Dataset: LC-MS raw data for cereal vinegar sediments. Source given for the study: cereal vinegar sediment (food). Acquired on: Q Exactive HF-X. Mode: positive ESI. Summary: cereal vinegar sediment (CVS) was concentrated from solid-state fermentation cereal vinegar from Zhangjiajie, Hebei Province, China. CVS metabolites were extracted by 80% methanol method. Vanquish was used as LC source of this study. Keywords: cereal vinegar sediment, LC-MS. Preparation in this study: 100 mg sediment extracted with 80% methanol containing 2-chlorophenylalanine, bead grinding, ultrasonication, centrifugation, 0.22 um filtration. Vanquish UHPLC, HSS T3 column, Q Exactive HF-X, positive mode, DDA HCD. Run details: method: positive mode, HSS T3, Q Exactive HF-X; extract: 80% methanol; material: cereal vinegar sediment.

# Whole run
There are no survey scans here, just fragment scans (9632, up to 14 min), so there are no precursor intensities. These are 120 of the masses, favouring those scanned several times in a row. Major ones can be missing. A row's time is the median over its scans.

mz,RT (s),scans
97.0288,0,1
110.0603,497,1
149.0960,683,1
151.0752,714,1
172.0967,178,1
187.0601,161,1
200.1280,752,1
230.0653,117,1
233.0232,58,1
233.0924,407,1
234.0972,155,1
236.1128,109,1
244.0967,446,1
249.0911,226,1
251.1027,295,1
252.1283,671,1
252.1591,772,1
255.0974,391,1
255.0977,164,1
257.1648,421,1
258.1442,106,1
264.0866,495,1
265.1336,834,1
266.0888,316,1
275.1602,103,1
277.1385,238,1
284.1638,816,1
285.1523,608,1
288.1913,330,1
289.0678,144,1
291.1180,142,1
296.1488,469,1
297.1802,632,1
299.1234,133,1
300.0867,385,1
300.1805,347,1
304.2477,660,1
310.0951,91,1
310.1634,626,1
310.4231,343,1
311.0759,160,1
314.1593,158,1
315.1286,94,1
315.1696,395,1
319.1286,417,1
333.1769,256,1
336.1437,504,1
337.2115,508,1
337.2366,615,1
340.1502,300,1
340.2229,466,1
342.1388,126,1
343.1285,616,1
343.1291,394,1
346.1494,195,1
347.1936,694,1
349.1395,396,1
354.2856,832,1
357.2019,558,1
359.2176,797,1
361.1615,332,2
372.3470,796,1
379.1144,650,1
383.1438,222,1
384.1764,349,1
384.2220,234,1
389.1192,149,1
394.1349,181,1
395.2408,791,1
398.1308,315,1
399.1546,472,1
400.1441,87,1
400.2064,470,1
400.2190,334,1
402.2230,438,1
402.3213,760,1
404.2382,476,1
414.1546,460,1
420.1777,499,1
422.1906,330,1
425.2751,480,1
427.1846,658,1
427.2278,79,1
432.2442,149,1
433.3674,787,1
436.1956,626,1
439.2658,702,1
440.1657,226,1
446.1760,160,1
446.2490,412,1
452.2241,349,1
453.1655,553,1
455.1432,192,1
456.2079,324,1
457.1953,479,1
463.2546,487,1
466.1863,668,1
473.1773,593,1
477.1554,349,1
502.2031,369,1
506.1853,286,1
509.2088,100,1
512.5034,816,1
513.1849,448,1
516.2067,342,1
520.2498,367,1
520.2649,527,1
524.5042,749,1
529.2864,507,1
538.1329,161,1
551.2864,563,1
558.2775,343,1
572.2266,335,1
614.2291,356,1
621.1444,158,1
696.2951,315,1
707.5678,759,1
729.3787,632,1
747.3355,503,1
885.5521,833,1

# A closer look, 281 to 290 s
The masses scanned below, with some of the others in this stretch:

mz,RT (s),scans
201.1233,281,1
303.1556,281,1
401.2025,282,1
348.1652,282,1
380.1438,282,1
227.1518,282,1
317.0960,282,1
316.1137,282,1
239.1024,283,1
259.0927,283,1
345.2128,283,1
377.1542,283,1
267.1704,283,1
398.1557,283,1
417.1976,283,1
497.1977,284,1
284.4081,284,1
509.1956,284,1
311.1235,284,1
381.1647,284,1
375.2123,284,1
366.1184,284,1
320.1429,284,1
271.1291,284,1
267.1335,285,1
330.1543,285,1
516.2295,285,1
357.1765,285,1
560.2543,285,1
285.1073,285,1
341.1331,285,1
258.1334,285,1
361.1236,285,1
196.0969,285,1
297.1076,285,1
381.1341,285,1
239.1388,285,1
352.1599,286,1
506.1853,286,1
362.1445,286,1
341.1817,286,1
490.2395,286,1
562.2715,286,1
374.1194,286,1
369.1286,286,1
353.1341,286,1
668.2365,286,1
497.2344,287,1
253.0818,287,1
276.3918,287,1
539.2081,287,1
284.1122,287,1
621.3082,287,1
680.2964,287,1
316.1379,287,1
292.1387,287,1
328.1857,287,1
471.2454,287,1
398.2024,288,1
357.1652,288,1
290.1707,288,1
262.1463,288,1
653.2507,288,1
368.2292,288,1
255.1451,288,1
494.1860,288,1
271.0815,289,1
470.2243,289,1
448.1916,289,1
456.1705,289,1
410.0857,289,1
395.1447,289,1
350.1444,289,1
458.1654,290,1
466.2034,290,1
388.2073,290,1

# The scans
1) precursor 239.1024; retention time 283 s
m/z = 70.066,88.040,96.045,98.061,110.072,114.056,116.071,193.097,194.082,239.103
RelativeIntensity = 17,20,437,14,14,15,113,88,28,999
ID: Composition C11H15N2O4+; not identified further. Likely class: Carboxylic acids and derivatives.
Assigned peaks:
88.040 C3H6NO2+
96.045 C5H6NO+
116.071 C5H10NO2+
193.097 C10H13N2O2+ loss of CH2O2
194.082 C10H12NO3+ loss of CH3NO
239.103 C11H15N2O4+ (precursor)

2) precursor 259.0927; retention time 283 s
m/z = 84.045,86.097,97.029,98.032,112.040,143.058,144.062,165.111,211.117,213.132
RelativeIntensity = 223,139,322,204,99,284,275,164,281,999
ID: Small ions: 112.040 C5H6NO2+, 97.029 C5H5O2+, 86.097 C5H12N+, 84.045 C4H6NO+. Possible markers: 84.045 (glutamate or glutamine fragment).

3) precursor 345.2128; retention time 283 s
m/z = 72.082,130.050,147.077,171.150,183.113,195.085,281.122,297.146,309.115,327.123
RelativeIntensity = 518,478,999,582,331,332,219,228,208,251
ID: Best ion formula, uncertain: C15H29N4O5+. This ion alone may not settle the call.
Assigned peaks:
72.082 C4H10N+
130.050 C5H8NO3+
147.077 C5H11N2O3+
171.150 C9H19N2O+
183.113 C9H15N2O2+

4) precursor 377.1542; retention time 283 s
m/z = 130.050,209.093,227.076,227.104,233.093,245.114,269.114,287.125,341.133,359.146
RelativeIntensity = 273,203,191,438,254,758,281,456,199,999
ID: Likely formula C15H24N2O9 ([M+H]+, ion C15H25N2O9+).
Assigned peaks:
130.050 C5H8NO3+
209.093 C10H13N2O3+
227.104 C10H15N2O4+
233.093 C12H13N2O3+
245.114 C10H17N2O5+
269.114 C12H17N2O5+
287.125 C12H19N2O6+ loss of C3H6O3
359.146 C15H23N2O8+ loss of H2O

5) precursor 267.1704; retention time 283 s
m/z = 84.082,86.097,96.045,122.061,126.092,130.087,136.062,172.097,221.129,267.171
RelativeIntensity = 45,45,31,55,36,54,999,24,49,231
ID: Small ions: 130.087 C6H12NO2+, 122.061 C7H8NO+.

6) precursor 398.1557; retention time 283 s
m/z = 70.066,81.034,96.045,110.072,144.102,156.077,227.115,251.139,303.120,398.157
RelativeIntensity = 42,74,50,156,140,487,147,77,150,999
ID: Best ion formula, uncertain: C17H24N3O8+. This ion alone may not settle the call.
Assigned peaks:
70.066 C4H8N+
81.034 C5H5O+
96.045 C5H6NO+
110.072 C5H8N3+
144.102 C7H14NO2+
156.077 C6H10N3O2+
303.120 C12H19N2O7+ loss of C5H5NO
398.157 C17H24N3O8+ (precursor)

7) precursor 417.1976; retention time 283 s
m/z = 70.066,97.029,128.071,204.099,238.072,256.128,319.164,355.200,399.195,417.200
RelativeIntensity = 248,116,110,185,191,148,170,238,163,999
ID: Small ions: 128.071 C6H10NO2+, 97.029 C5H5O2+.

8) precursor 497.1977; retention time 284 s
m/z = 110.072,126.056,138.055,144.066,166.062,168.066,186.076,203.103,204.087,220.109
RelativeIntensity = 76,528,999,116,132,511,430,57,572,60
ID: Neutral formula C19H32N2O13 ([M+H]+); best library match (NAG)(NAM)-None, SMILES CC(=O)NC1C(OC2C(CO)OC(O)C(NC(C)=O)C2OC(C)C(=O)O)OC(CO)C(O)C1O. (Organooxygen compounds).
Assigned peaks:
126.056 C6H8NO2+
138.055 C7H8NO2+
144.066 C6H10NO3+
168.066 C8H10NO3+
186.076 C8H12NO4+
204.087 C8H14NO5+ HexNAc oxonium

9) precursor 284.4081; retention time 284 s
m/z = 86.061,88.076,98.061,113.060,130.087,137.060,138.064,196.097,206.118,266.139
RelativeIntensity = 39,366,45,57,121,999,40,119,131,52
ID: Unassigned.

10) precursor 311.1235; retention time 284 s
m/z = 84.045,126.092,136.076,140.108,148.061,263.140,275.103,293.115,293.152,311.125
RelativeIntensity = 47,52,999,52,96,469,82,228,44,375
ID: Composition C14H19N2O6+; not identified further. Likely class: Carboxylic acids and derivatives.
Assigned peaks:
84.045 C4H6NO+
126.092 C7H12NO+
136.076 C8H10NO+
140.108 C8H14NO+
148.061 C5H10NO4+
275.103 C14H15N2O4+ loss of 2 H2O
293.115 C14H17N2O5+ loss of H2O
311.125 C14H19N2O6+ (precursor)

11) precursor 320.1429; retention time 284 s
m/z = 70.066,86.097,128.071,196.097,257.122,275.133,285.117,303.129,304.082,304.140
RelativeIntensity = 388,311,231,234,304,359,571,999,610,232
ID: Small ions: 128.071 C6H10NO2+, 86.097 C5H12N+. Possible markers: 86.097 (leucine or isoleucine immonium).

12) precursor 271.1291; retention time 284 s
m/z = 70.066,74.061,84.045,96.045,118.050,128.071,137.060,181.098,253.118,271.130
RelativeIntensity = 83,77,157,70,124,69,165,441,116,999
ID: Best ion formula, uncertain: C12H19N2O5+. This ion alone may not settle the call.
Assigned peaks:
70.066 C4H8N+
74.061 C3H8NO+
84.045 C4H6NO+
96.045 C5H6NO+
118.050 C4H8NO3+
128.071 C6H10NO2+
137.060 C8H9O2+
181.098 C9H13N2O2+ loss of C3H6O3
271.130 C12H19N2O5+ (precursor)

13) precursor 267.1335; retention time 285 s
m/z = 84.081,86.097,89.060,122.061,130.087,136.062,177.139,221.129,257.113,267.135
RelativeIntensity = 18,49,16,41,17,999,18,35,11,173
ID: Composition C13H19N2O4+; not identified further. This scan alone may not settle the call.

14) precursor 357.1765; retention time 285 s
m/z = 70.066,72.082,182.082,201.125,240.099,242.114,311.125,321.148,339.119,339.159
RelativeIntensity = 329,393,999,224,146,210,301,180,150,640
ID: Small ions: 72.082 C4H10N+, 70.066 C4H8N+. Possible markers: 70.066 (proline immonium).

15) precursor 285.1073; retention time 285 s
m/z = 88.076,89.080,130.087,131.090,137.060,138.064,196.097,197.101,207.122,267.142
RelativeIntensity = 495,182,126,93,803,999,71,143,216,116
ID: Small ions: 130.087 C6H12NO2+, 88.076 C4H10NO+.

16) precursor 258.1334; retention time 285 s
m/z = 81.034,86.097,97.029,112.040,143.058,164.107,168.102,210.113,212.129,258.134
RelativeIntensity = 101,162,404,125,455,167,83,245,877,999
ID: Composition C12H20NO5+; not identified further.
Assigned peaks:
81.034 C5H5O+
86.097 C5H12N+
97.029 C5H5O2+
112.040 C5H6NO2+
164.107 C10H14NO+ loss of C2H6O4
168.102 C9H14NO2+ loss of C3H6O3
210.113 C11H16NO3+ loss of CH4O2
212.129 C11H18NO3+ loss of CH2O2
258.134 C12H20NO5+ (precursor)

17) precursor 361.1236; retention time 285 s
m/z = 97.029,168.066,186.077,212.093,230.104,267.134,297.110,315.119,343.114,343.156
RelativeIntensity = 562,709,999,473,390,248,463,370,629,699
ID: Composition C14H21N2O9+; not identified further.
Assigned peaks:
97.029 C5H5O2+
168.066 C8H10NO3+
186.077 C8H12NO4+
212.093 C10H14NO4+
230.104 C10H16NO5+
297.110 C13H17N2O6+ loss of CH2O2 + H2O
315.119 C13H19N2O7+ loss of CH2O2

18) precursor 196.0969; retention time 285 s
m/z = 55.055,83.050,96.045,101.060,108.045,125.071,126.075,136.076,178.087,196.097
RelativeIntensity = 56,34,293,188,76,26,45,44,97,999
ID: Composition C10H14NO3+; not identified further.
Assigned peaks:
55.055 C4H7+
83.050 C5H7O+
96.045 C5H6NO+
101.060 C5H9O2+ loss of C5H5NO
108.045 C6H6NO+ loss of C4H8O2
136.076 C8H10NO+ loss of C2H4O2
178.087 C10H12NO2+ loss of H2O
196.097 C10H14NO3+ (precursor)

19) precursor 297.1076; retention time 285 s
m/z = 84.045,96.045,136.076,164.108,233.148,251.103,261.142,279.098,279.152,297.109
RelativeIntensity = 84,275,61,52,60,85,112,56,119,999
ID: Composition C13H17N2O6+; not identified further. This ion alone may not settle the call.
Assigned peaks:
84.045 C4H6NO+
96.045 C5H6NO+
136.076 C8H10NO+
164.108 C10H14NO+
251.103 C12H15N2O4+ loss of CH2O2
279.098 C13H15N2O5+ loss of H2O
297.109 C13H17N2O6+ (precursor)

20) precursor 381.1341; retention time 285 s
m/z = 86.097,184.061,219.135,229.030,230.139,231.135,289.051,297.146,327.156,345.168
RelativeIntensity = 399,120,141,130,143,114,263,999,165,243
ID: Small ions: 86.097 C5H12N+. Possible markers: 86.097 (leucine or isoleucine immonium).

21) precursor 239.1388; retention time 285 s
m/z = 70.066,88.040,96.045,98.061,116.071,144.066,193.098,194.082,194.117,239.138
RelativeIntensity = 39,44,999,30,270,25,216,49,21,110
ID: Composition C12H19N2O3+; not identified further.
Assigned peaks:
88.040 C3H6NO2+
96.045 C5H6NO+
116.071 C5H10NO2+
193.098 C10H13N2O2+ loss of C2H6O
194.082 C10H12NO3+ loss of C2H7N
239.138 C12H19N2O3+ (precursor)

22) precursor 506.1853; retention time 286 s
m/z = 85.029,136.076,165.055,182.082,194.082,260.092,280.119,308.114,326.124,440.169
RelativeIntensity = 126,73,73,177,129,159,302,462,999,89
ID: Likely formula C21H31NO13 ([M+H]+, ion C21H32NO13+).
Assigned peaks:
85.029 C4H5O2+
136.076 C8H10NO+
165.055 C9H9O3+
182.082 C9H12NO3+
194.082 C10H12NO3+
260.092 C14H14NO4+
280.119 C14H18NO5+
308.114 C15H18NO6+
326.124 C15H20NO7+

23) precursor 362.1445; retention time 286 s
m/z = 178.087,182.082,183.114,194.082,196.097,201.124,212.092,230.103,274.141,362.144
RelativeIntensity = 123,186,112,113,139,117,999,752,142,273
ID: Best ion formula, uncertain: C15H24NO9+.
Assigned peaks:
178.087 C10H12NO2+
182.082 C9H12NO3+
194.082 C10H12NO3+
196.097 C10H14NO3+
212.092 C10H14NO4+
230.103 C10H16NO5+
362.144 C15H24NO9+ (precursor)

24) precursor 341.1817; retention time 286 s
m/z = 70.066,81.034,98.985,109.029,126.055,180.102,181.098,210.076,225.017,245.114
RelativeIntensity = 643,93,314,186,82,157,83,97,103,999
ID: Likely formula C15H24N4O5 ([M+H]+, ion C15H25N4O5+).
Assigned peaks:
70.066 C4H8N+
81.034 C5H5O+
109.029 C6H5O2+
126.055 C6H8NO2+
180.102 C10H14NO2+
181.098 C9H13N2O2+
245.114 C10H17N2O5+ loss of C5H8N2

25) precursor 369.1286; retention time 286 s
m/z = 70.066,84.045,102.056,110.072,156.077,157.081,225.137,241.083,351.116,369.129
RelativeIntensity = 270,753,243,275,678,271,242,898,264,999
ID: Small ions: 156.077 C6H10N3O2+, 110.072 C5H8N3+, 102.056 C4H8NO2+, 84.045 C4H6NO+, 70.066 C4H8N+. Possible markers: 110.072 (histidine immonium), 84.045 (glutamate or glutamine fragment), 70.066 (proline immonium).

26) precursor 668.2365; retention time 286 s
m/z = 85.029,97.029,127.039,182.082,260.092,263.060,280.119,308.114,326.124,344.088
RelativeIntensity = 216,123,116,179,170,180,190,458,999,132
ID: Likely formula C27H41NO18 ([M+H]+, ion C27H42NO18+).
Assigned peaks:
85.029 C4H5O2+
97.029 C5H5O2+
127.039 C6H7O3+
182.082 C9H12NO3+
280.119 C14H18NO5+
308.114 C15H18NO6+
326.124 C15H20NO7+

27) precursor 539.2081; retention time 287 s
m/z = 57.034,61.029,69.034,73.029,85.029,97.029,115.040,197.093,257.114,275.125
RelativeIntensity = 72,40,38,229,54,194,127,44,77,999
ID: Composition C21H35N2O14+; not identified further.
Assigned peaks:
57.034 C3H5O+
61.029 C2H5O2+
73.029 C3H5O2+
85.029 C4H5O2+
97.029 C5H5O2+
115.040 C5H7O3+
197.093 C9H13N2O3+
257.114 C11H17N2O5+
275.125 C11H19N2O6+

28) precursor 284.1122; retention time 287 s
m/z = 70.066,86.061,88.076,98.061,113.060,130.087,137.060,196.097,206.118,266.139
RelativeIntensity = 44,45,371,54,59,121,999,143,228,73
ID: Composition C13H18NO6+; not identified further.
Assigned peaks:
70.066 C4H8N+
86.061 C4H8NO+
88.076 C4H10NO+
98.061 C5H8NO+
113.060 C6H9O2+
130.087 C6H12NO2+
137.060 C8H9O2+
196.097 C10H14NO3+ loss of C3H4O3
206.118 C12H16NO2+ loss of CH2O4

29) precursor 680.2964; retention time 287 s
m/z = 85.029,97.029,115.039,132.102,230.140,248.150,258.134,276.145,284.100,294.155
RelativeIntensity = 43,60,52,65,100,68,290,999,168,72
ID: Small ions: 132.102 C6H14NO2+, 115.039 C5H7O3+, 97.029 C5H5O2+.

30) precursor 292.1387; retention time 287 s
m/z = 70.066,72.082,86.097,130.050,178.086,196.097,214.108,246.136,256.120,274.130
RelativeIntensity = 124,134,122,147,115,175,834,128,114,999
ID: Likely formula C12H21NO7 ([M+H]+, ion C12H22NO7+).
Assigned peaks:
70.066 C4H8N+
72.082 C4H10N+
86.097 C5H12N+
130.050 C5H8NO3+
178.086 C10H12NO2+
196.097 C10H14NO3+
214.108 C10H16NO4+ loss of C2H6O3
256.120 C12H18NO5+ loss of 2 H2O
274.130 C12H20NO6+ loss of H2O

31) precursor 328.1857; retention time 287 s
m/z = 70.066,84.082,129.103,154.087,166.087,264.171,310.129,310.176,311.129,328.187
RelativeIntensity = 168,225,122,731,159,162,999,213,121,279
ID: Best ion formula, uncertain: C15H26N3O5+.
Assigned peaks:
70.066 C4H8N+
84.082 C5H10N+
129.103 C6H13N2O+
154.087 C8H12NO2+
166.087 C9H12NO2+
264.171 C14H22N3O2+ loss of CH2O2 + H2O
328.187 C15H26N3O5+ (precursor)

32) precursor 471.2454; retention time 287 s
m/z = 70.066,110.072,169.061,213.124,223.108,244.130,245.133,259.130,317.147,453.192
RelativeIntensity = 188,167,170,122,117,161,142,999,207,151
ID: Small ions: 169.061 C7H9N2O3+, 110.072 C5H8N3+, 70.066 C4H8N+. Possible markers: 110.072 (histidine immonium), 70.066 (proline immonium).

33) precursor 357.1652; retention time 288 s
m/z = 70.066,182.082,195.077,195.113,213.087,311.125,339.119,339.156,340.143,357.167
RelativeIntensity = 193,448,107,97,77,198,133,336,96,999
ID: The ion is best explained as C16H25N2O7+.
Assigned peaks:
70.066 C4H8N+
182.082 C9H12NO3+
195.077 C9H11N2O3+
195.113 C10H15N2O2+
213.087 C9H13N2O4+
311.125 C14H19N2O6+ loss of C2H6O
339.156 C16H23N2O6+ loss of H2O
357.167 C16H25N2O7+ (precursor)

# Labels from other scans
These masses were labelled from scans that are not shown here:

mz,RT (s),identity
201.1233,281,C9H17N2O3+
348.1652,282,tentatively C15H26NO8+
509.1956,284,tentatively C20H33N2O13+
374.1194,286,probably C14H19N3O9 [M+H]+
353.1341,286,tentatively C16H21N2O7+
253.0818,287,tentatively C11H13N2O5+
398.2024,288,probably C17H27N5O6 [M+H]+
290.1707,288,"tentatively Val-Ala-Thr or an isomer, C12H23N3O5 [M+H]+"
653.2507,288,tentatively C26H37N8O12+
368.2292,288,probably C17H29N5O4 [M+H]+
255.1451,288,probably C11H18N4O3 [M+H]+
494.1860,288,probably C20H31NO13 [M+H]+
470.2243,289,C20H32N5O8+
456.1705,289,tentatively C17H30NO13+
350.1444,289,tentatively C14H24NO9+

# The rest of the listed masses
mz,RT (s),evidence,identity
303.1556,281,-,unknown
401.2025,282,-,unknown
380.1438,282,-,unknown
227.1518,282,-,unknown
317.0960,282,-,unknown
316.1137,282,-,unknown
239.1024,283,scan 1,C11H15N2O4+
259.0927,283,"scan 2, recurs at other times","unknown (perhaps background, or a peak's tail)"
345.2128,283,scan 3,tentatively C15H29N4O5+
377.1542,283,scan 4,probably C15H24N2O9 [M+H]+
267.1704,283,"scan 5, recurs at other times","unknown (perhaps background, or a peak's tail)"
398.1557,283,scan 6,tentatively C17H24N3O8+
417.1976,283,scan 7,unknown
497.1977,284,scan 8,"putatively (NAG)(NAM)-None, C19H32N2O13 [M+H]+"
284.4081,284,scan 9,unknown
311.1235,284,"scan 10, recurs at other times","C14H19N2O6+ (perhaps background, or a peak's tail)"
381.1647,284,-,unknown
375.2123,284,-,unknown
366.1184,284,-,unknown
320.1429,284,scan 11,unknown
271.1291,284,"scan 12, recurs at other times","tentatively C12H19N2O5+ (perhaps background, or a peak's tail)"
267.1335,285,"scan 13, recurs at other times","probably C13H19N2O4+ (perhaps background, or a peak's tail)"
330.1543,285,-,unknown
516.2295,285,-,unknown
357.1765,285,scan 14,unknown
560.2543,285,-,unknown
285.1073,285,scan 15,unknown
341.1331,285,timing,probably [M+H-2H2O]+ of the molecule that gives 377.1542 (C15H24N2O9)
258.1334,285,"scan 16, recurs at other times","C12H20NO5+ (perhaps background, or a peak's tail)"
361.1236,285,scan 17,C14H21N2O9+
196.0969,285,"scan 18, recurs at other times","C10H14NO3+ (perhaps background, or a peak's tail)"
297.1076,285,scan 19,probably C13H17N2O6+
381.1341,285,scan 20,unknown
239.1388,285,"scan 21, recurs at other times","C12H19N2O3+ (perhaps background, or a peak's tail)"
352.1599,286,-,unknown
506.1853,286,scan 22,probably C21H31NO13 [M+H]+
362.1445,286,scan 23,tentatively C15H24NO9+
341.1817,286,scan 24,probably C15H24N4O5 [M+H]+
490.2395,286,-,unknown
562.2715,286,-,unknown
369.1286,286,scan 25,unknown
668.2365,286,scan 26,probably C27H41NO18 [M+H]+
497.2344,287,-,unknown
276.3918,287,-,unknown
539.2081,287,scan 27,C21H35N2O14+
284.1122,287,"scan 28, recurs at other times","C13H18NO6+ (perhaps background, or a peak's tail)"
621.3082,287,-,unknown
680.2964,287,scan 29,unknown
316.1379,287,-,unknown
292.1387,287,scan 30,probably C12H21NO7 [M+H]+
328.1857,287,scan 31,tentatively C15H26N3O5+
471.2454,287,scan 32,unknown
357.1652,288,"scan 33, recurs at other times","C16H25N2O7+ (perhaps background, or a peak's tail)"
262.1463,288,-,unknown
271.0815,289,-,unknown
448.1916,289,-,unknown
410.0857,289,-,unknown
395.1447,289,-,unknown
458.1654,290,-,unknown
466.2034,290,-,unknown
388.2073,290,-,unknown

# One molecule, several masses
- At 283 s, 2 masses probably come from one molecule, C15H24N2O9: 377.1542 [M+H]+ and 341.1331 [M+H-2H2O]+.